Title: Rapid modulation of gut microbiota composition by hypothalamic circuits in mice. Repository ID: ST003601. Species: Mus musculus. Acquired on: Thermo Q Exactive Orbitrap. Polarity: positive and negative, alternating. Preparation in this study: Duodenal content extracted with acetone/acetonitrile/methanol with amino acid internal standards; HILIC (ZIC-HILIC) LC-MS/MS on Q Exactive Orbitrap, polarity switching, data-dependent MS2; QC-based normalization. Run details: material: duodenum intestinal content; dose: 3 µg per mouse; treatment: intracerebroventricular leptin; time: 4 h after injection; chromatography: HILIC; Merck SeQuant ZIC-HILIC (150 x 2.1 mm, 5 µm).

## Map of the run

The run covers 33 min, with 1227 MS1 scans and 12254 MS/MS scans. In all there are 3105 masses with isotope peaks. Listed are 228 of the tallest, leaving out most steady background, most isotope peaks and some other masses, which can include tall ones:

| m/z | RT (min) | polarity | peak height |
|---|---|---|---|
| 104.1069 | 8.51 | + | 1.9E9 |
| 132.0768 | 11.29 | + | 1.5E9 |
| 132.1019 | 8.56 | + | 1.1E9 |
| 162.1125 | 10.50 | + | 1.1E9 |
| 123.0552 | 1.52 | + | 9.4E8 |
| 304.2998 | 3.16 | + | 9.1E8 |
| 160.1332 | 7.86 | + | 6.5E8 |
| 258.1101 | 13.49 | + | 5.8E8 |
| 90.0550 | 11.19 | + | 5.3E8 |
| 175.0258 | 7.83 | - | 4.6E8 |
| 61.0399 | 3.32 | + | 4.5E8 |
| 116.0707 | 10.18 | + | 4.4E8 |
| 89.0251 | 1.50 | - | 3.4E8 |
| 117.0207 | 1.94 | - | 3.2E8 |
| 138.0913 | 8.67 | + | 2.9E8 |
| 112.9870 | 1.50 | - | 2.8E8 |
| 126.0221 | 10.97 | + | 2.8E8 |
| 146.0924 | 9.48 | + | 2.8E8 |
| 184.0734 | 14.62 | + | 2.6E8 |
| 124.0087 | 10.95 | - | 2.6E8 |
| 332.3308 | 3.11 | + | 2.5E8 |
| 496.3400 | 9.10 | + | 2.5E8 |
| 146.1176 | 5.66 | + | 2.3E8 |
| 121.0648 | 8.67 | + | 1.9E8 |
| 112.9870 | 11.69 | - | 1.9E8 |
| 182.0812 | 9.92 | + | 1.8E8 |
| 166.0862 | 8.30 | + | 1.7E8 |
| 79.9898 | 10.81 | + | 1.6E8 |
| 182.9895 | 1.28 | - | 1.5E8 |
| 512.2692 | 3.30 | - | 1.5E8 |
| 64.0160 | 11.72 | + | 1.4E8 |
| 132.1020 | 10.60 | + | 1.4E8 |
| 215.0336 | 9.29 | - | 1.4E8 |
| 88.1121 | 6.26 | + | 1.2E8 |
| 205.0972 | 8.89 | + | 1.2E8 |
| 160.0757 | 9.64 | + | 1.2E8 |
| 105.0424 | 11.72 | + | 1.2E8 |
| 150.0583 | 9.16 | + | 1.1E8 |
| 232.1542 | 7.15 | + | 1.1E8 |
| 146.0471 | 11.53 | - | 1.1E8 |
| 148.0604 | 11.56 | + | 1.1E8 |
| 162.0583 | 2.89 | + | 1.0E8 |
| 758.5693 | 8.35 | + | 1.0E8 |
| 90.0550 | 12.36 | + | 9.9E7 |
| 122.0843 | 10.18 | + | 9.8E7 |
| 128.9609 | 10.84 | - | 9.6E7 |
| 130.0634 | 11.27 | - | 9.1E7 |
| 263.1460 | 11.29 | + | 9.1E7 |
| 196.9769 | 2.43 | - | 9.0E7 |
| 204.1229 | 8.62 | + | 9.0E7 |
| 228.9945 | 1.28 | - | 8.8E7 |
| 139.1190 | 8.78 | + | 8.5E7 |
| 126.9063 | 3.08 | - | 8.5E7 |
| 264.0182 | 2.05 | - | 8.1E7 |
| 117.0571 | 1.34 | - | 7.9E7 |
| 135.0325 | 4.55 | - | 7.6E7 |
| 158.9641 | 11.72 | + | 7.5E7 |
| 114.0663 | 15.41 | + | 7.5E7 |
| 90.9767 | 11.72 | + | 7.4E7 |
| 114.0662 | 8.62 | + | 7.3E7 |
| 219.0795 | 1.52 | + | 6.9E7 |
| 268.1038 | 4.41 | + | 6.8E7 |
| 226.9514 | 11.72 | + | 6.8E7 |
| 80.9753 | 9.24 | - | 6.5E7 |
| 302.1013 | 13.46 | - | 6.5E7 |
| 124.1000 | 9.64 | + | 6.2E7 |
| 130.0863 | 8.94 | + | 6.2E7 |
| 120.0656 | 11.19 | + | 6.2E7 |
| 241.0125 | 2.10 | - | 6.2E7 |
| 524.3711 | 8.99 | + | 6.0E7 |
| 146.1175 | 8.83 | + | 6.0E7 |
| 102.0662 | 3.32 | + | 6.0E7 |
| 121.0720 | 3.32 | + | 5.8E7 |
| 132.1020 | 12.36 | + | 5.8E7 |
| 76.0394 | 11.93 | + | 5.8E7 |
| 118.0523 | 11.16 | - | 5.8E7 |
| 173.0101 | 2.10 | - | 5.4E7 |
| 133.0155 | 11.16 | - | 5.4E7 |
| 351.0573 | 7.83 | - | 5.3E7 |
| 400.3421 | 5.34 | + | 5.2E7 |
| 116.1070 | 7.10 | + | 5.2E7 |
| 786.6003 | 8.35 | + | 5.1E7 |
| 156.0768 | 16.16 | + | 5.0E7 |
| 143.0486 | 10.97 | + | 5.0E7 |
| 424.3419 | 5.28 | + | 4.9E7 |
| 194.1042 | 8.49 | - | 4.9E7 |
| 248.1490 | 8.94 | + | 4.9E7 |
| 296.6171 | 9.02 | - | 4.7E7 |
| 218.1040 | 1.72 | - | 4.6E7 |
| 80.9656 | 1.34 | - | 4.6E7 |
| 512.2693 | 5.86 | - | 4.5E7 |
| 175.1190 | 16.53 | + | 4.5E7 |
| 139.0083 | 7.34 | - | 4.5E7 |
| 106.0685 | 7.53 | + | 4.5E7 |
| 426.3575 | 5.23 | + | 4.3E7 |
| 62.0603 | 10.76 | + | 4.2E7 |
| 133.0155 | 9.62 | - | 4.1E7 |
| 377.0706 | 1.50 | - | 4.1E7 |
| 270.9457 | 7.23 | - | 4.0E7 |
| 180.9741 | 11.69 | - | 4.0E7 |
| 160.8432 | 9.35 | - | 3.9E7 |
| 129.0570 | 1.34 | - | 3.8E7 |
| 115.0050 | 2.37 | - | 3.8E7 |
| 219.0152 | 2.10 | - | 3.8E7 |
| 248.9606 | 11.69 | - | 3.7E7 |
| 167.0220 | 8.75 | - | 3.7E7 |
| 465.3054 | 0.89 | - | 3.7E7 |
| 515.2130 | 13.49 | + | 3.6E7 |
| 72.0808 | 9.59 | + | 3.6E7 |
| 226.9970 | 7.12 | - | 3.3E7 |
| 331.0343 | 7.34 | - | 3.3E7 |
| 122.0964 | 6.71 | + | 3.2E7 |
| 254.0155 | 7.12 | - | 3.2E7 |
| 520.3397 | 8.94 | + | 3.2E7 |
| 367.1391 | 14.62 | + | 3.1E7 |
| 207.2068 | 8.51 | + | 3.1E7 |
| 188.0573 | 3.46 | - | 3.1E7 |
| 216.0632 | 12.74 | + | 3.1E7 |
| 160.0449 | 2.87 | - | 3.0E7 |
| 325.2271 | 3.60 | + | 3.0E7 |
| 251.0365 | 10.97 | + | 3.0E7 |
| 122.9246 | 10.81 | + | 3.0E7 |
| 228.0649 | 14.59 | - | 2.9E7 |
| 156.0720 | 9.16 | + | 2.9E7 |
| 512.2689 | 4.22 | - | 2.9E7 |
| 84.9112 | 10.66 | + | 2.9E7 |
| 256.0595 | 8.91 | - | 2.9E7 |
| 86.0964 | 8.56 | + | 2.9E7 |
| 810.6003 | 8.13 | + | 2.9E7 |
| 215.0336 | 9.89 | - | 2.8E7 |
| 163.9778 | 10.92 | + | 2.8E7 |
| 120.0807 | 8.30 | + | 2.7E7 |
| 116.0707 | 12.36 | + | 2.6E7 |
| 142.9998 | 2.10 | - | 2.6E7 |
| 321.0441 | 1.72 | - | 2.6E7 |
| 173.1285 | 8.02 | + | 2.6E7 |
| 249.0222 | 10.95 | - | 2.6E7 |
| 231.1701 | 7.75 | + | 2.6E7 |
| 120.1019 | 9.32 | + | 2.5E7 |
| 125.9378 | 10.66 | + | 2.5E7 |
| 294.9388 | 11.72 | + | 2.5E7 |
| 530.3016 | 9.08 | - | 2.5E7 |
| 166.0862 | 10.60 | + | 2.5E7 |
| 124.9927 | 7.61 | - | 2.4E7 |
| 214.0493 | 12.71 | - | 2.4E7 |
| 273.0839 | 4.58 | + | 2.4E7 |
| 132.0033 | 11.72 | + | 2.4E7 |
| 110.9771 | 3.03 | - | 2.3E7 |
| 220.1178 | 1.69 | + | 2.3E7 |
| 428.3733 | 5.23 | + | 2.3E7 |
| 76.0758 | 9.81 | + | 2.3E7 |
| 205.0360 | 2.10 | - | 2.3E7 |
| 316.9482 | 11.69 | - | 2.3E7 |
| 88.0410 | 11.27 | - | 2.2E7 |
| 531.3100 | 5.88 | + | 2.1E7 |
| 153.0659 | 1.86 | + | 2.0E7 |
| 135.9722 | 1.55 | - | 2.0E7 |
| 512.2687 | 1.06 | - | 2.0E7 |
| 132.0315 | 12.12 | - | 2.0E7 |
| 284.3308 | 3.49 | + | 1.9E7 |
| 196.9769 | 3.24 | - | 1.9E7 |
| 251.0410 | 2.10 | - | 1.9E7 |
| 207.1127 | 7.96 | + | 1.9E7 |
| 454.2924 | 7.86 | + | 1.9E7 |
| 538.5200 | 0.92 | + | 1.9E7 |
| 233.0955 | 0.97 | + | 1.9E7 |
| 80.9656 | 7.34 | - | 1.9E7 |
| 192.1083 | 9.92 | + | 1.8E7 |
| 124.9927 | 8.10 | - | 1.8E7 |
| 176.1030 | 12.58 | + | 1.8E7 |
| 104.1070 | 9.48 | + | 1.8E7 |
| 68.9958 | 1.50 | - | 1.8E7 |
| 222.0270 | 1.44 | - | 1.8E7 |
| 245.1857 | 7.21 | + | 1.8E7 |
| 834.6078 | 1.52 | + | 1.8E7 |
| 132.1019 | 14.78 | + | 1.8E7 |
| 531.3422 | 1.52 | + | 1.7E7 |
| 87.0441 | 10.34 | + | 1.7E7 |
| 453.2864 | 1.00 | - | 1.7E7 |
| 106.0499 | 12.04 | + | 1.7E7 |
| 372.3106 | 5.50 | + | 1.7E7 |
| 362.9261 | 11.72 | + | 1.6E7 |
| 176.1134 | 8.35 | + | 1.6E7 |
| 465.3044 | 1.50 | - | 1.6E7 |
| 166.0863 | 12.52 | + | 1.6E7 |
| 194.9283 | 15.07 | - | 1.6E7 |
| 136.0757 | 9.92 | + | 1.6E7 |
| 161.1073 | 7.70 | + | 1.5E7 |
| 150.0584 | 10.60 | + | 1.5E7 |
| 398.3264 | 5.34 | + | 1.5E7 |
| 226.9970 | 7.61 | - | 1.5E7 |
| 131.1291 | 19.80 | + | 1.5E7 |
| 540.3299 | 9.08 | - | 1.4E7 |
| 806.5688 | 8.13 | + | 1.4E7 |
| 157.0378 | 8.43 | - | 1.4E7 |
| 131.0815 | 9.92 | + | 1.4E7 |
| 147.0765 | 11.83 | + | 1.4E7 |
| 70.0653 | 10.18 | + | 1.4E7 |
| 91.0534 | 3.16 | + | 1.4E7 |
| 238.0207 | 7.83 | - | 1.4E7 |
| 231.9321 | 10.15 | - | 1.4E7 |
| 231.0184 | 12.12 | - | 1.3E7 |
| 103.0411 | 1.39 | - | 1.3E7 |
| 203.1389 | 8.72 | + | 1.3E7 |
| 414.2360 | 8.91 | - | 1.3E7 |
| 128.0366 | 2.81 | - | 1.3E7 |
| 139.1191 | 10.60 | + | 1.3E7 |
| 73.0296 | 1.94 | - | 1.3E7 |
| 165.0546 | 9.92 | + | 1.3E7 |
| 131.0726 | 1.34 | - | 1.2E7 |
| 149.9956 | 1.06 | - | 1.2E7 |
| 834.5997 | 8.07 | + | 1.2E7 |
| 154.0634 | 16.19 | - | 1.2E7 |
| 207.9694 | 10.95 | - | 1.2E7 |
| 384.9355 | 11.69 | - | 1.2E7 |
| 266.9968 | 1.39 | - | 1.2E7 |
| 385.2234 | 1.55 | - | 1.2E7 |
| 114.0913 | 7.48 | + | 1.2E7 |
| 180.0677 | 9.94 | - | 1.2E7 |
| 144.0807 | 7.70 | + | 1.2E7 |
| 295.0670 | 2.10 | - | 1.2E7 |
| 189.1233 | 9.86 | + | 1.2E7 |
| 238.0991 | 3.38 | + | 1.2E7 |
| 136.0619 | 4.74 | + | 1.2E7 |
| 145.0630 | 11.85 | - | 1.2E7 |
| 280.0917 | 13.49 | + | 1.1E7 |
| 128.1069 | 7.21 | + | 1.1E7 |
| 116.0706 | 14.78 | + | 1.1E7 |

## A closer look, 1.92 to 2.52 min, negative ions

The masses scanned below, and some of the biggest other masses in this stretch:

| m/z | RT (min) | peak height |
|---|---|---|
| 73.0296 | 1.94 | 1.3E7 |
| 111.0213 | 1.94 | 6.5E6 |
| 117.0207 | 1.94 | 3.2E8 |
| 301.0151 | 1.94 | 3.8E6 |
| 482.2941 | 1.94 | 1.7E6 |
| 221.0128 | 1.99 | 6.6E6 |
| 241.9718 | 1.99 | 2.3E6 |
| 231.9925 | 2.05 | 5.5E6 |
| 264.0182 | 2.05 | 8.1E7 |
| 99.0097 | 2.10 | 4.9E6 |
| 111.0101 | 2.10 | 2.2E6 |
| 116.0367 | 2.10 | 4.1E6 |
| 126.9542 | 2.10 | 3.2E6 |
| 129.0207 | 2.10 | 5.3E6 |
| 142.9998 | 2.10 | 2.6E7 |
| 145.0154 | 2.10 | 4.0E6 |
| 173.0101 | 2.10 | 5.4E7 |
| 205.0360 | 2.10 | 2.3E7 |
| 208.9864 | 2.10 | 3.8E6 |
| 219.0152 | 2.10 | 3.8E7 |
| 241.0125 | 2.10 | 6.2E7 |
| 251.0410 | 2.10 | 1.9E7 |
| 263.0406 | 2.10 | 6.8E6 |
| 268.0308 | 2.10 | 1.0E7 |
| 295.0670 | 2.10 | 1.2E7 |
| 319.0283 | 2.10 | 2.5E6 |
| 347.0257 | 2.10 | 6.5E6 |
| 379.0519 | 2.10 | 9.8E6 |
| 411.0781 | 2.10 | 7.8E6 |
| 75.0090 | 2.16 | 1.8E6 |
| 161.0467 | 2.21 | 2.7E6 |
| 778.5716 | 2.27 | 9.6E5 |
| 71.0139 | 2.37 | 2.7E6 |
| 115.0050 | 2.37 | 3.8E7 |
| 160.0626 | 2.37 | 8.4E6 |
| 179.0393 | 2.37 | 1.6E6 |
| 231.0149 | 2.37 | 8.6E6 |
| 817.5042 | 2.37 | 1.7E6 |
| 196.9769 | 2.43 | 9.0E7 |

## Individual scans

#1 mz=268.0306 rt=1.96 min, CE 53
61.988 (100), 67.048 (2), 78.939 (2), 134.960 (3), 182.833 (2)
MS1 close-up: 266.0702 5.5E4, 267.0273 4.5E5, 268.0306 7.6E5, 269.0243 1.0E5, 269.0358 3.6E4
Formula candidates: C7H10NO10- 0.40. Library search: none.

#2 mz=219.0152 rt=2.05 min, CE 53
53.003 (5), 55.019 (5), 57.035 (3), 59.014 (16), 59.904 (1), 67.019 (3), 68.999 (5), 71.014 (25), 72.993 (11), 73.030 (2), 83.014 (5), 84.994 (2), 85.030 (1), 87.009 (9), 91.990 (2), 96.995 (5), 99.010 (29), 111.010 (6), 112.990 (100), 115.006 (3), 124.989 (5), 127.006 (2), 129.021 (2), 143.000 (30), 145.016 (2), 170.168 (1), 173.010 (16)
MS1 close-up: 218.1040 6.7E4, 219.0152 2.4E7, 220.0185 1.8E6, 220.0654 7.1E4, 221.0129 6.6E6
Composition C7H7O8-; not identified further.

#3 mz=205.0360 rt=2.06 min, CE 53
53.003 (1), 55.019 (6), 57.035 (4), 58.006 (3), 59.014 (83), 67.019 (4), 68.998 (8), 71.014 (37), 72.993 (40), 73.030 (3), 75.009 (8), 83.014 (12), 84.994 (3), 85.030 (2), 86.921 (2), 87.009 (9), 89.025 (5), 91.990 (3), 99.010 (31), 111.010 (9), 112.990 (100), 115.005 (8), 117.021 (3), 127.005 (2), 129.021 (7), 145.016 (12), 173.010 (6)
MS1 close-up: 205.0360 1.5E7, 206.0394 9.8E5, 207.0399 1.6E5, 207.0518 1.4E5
Composition C7H9O7-; not identified further.
Annotated peaks: m/z 99.010 C4H3O3- (C3H6O4 lost); m/z 89.025 C3H5O3- (C4H4O4 lost); m/z 87.009 C3H3O3- (C4H6O4 lost); m/z 83.014 C4H3O2- (C3H6O5 lost); m/z 75.009 C2H3O3- (C5H6O4 lost); m/z 72.993 C2HO3- (C5H8O4 lost); m/z 71.014 C3H3O2- (C4H6O5 lost); m/z 68.998 C3HO2- (C4H8O5 lost); m/z 59.014 C2H3O2- (C5H6O5 lost); m/z 55.019 C3H3O- (C4H6O6 lost)

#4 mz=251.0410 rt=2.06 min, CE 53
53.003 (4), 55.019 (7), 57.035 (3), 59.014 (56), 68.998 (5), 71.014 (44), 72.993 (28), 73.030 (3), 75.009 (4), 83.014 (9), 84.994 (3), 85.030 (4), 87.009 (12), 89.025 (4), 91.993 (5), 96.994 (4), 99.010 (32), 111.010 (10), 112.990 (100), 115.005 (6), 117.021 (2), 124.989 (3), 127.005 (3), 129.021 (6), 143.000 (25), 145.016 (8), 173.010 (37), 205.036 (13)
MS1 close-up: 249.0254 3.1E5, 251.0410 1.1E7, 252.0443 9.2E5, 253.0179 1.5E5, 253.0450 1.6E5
Elutes with scan 3, and together they fit one molecule, C7H10O7, as [M-H]- there and [M+HCOO]- here. So this ion is probably C8H11O9-.
Annotated peaks: m/z 205.036 C7H9O7- (CH2O2 lost); m/z 173.010 C6H5O6- (C2H6O3 lost); m/z 143.000 C5H3O5- (C3H8O4 lost); m/z 99.010 C4H3O3- (C4H8O6 lost); m/z 87.009 C3H3O3- (C5H8O6 lost); m/z 83.014 C4H3O2- (C4H8O7 lost); m/z 75.009 C2H3O3- (C6H8O6 lost); m/z 72.993 C2HO3- (C6H10O6 lost); m/z 71.014 C3H3O2- (C5H8O7 lost); m/z 68.998 C3HO2- (C5H10O7 lost); m/z 59.014 C2H3O2- (C6H8O7 lost); m/z 55.019 C3H3O- (C5H8O8 lost)

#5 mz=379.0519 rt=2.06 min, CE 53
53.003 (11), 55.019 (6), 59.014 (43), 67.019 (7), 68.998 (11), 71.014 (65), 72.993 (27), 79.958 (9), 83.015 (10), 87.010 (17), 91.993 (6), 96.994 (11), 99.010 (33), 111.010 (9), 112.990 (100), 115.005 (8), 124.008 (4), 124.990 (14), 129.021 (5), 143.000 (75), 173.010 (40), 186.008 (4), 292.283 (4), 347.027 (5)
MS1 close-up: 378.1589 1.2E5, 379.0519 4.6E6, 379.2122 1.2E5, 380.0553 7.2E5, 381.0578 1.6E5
Small ions: 72.993 C2HO3-, 71.014 C3H3O2-, 67.019 C4H3O-, 59.014 C2H3O2-, 55.019 C3H3O-. Formula: undetermined. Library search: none.

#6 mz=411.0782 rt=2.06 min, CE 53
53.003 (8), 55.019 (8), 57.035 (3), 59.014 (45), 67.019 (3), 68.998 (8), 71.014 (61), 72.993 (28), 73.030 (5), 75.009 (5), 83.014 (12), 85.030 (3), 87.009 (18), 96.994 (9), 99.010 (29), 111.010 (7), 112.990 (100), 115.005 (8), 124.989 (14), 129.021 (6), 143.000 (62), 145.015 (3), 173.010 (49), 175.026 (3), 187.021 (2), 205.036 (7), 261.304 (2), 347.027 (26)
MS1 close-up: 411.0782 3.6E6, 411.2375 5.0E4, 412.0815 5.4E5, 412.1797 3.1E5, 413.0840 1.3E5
Appears at about the same time as scan 3, and together they fit one molecule, C7H10O7, as [M-H]- there and [2M-H]- here. The ion is then C14H19O14-.
Annotated peaks: m/z 347.027 C12H11O12-; m/z 205.036 C7H9O7-; m/z 173.010 C6H5O6-; m/z 99.010 C4H3O3-; m/z 96.994 C4HO3-; m/z 87.009 C3H3O3-; m/z 83.014 C4H3O2-; m/z 75.009 C2H3O3-; m/z 73.030 C3H5O2-; m/z 72.993 C2HO3-; m/z 71.014 C3H3O2-; m/z 68.998 C3HO2-; m/z 59.014 C2H3O2-; m/z 55.019 C3H3O-; m/z 53.003 C3HO-

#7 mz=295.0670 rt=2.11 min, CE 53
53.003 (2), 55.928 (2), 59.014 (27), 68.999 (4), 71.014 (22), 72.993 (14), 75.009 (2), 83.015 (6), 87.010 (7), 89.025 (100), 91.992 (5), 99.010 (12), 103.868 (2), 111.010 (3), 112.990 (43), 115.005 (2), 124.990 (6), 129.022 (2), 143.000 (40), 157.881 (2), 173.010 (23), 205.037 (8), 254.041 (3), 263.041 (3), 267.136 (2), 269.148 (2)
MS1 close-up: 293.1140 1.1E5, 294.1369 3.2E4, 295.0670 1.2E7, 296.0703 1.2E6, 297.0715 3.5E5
Likely formula C10H16O10 ([M-H]-, ion C10H15O10-).
Annotated peaks: m/z 89.025 C3H5O3-; m/z 87.010 C3H3O3-; m/z 83.015 C4H3O2-; m/z 72.993 C2HO3-; m/z 71.014 C3H3O2-; m/z 68.999 C3HO2-; m/z 59.014 C2H3O2-

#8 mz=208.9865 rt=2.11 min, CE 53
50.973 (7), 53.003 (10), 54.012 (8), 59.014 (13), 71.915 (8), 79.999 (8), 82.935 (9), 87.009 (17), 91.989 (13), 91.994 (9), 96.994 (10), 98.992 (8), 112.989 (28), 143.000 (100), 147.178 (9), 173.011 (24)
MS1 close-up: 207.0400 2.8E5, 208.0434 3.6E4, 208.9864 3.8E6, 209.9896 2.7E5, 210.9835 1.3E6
Comes out with scan 2, and the two masses fit one molecule, C6H6O6, as [M+HCOO]- there and [M+Cl]- here. That would make the ion C6H6ClO6-.

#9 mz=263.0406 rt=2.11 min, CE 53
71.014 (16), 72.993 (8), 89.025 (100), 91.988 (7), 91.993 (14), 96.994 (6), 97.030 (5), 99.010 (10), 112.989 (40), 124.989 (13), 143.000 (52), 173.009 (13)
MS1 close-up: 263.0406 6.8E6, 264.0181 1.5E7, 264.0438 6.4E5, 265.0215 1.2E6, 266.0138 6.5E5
Composition C9H11O9-; not identified further.
Annotated peaks: m/z 173.009 C6H5O6- (C3H6O3 lost); m/z 143.000 C5H3O5- (C4H8O4 lost); m/z 99.010 C4H3O3- (C5H8O6 lost); m/z 97.030 C5H5O2- (C4H6O7 lost); m/z 96.994 C4HO3- (C5H10O6 lost); m/z 89.025 C3H5O3- (C6H6O6 lost); m/z 72.993 C2HO3- (C7H10O6 lost); m/z 71.014 C3H3O2- (C6H8O7 lost)
Structure candidates for C9H12O9 [M-H]-, most likely first: CC(O)C(=O)OC(O)(CO)C1OC(=O)C(O)=C1O, p=7%; CC(O)C(=O)OC1(CO)OC(=O)C(CO)OC1=O, p=7%; other, p=86%

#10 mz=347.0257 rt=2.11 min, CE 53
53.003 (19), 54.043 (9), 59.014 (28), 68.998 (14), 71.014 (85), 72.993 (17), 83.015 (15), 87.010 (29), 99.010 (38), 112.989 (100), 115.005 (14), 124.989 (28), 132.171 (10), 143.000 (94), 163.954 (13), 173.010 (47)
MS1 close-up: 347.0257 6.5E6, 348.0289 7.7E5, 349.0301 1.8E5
Comes out with scan 2, and the two masses fit one molecule, C6H6O6, as [M+HCOO]- there and [2M-H]- here. So this ion is probably C12H11O12-.
Annotated peaks: m/z 173.010 C6H5O6- (C6H6O6 lost); m/z 115.005 C4H3O4-; m/z 99.010 C4H3O3-; m/z 87.010 C3H3O3-; m/z 83.015 C4H3O2-; m/z 72.993 C2HO3-; m/z 71.014 C3H3O2-; m/z 68.998 C3HO2-; m/z 59.014 C2H3O2-; m/z 53.003 C3HO-

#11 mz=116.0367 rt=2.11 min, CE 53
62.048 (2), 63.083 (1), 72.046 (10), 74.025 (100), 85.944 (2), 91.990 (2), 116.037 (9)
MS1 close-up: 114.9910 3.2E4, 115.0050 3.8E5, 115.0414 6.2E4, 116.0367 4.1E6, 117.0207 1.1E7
Small ions: 74.025 C2H4NO2-, 72.046 C3H6NO-. Formula: undetermined. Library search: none.

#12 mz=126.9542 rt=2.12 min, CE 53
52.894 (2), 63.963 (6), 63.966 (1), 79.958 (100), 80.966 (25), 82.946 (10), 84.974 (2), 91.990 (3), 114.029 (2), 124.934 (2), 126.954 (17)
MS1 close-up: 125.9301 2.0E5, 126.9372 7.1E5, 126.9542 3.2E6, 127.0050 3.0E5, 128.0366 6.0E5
Reads as inorganic or metal-containing ion.

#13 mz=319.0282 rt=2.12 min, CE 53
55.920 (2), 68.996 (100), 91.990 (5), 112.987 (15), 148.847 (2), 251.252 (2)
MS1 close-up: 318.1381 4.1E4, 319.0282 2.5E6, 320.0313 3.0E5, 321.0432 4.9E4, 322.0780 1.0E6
Comes out with scan 3, and together they fit one molecule, C7H10O7, as [M-H]- there and [M+CF3COO]- here. The ion is then C9H10F3O9-.
Annotated peaks: m/z 68.996 CF3-

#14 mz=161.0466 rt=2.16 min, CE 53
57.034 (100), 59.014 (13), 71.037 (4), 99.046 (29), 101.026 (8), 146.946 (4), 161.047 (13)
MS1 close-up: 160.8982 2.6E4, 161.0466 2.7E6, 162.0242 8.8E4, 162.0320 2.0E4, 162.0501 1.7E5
Likely formula C6H10O5 ([M-H]-, ion C6H9O5-).
Annotated peaks: m/z 161.047 C6H9O5- (precursor); m/z 99.046 C5H7O2- (CH2O3 lost); m/z 59.014 C2H3O2- (C4H6O3 lost); m/z 57.034 C3H5O- (C3H4O4 lost)
Structure candidates for C6H10O5 [M-H]-, most likely first: Meglutol, CC(O)(CC(=O)O)CC(=O)O, p=31%; 3-Hydroxyadipic acid, O=C(O)CCC(O)CC(=O)O, p=4%; other, p=65%

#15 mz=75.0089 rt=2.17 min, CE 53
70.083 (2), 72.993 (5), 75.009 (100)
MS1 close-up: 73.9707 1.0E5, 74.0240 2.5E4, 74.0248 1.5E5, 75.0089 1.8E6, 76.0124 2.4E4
Composition C2H3O3-; not identified further. A better scan would help confirm this.

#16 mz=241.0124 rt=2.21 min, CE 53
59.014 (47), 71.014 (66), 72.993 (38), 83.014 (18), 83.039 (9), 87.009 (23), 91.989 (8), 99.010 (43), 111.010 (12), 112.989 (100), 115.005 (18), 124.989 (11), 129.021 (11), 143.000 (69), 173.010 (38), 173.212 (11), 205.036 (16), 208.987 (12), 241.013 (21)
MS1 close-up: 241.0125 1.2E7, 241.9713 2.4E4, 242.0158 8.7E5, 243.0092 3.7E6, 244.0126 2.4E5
Elutes with scan 3, and together they fit one molecule, C7H10O7, as [M-H]- there and [M+Cl]- here. The ion is then C7H10ClO7-.

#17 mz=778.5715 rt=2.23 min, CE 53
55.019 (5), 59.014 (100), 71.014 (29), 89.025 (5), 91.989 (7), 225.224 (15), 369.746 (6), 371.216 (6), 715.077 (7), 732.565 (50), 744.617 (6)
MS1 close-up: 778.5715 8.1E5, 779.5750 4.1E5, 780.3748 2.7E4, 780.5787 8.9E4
Ion formula probably C41H80NO12-.
Annotated peaks: m/z 732.565 C40H78NO10- (CH2O2 lost); m/z 89.025 C3H5O3-; m/z 71.014 C3H3O2-; m/z 59.014 C2H3O2-; m/z 55.019 C3H3O-

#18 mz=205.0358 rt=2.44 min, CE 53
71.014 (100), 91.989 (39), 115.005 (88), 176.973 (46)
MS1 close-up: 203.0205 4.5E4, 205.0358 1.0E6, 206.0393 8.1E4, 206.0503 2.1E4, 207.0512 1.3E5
Ion formula probably C7H9O7-. A better scan would help confirm this.

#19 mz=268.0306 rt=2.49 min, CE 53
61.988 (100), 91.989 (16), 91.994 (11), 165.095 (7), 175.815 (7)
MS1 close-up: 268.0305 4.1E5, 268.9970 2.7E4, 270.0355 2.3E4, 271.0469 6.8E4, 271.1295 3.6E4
This mass peaks at the same time as that of scan 3, and together they fit one molecule, C7H10O7, as [M-H]- there and [M+NO3]- here. From this scan alone: Formula candidates: C7H10NO10- 0.37. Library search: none.

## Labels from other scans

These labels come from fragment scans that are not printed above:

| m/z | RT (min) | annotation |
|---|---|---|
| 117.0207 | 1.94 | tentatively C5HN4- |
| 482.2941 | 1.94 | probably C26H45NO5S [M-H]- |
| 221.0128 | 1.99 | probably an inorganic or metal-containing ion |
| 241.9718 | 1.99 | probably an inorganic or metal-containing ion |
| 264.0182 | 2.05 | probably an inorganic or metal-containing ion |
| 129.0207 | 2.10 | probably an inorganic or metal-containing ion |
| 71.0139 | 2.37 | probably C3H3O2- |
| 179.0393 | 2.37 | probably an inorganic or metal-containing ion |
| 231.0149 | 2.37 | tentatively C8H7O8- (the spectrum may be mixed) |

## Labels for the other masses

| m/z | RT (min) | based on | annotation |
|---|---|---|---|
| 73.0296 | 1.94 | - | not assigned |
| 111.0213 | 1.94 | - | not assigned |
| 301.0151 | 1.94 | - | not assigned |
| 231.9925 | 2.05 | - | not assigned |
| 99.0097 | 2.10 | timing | probably an in-source fragment of the molecule that gives 241.0125 (tentatively C7H10O7) |
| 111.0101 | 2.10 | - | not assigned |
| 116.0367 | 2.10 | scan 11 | not assigned |
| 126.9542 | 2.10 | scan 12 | probably an inorganic or metal-containing ion |
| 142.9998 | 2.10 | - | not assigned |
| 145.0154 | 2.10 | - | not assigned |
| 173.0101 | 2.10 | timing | probably [M-H]- of the molecule that gives 219.0152 (C6H6O6) |
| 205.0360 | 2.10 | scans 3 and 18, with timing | probably [M-H]- of the molecule that gives 241.0125 (tentatively C7H10O7) |
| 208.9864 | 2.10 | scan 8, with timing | C6H6ClO6-, probably an in-source fragment of the molecule that gives 241.0125 (tentatively C7H10O7) |
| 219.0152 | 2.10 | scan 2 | probably C7H7O8-, which with 173.0101 and 347.0257 fits [M+HCOO]- of C6H6O6 |
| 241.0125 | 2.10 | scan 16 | tentatively C7H10ClO7-, which with 205.0360, 251.0410, 268.0308, 319.0283, 411.0781, 99.0097 and 208.9864 fits [M+Cl]- of C7H10O7 |
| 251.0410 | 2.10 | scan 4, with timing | probably [M+HCOO]- of the molecule that gives 241.0125 (tentatively C7H10O7) |
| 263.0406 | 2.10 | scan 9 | C9H11O9- |
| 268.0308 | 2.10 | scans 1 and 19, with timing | probably [M+NO3]- of the molecule that gives 241.0125 (tentatively C7H10O7) |
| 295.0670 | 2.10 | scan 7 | probably C10H16O10 [M-H]- |
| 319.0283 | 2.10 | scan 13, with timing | probably [M+CF3COO]- of the molecule that gives 241.0125 (tentatively C7H10O7) |
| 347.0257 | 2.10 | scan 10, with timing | probably [2M-H]- of the molecule that gives 219.0152 (C6H6O6) |
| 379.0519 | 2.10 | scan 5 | not assigned |
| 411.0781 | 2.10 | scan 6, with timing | probably [2M-H]- of the molecule that gives 241.0125 (tentatively C7H10O7) |
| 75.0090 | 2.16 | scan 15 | probably C2H3O3- |
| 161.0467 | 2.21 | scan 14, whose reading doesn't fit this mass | not assigned |
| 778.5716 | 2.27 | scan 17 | tentatively C41H80NO12- |
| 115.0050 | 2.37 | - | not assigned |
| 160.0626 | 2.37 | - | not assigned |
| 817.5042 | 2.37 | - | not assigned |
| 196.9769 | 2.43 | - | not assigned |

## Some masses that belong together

- At 2.10 min, 8 masses probably come from one molecule, C7H10O7: 241.0125 [M+Cl]-, 205.0360 [M-H]-, 251.0410 [M+HCOO]-, 268.0308 [M+NO3]-, 319.0283 [M+CF3COO]-, 411.0781 [2M-H]-, 99.0097 fragment and 208.9864 fragment.
- At 2.10 min, 3 masses probably come from one molecule, C6H6O6: 219.0152 [M+HCOO]-, 173.0101 [M-H]- and 347.0257 [2M-H]-.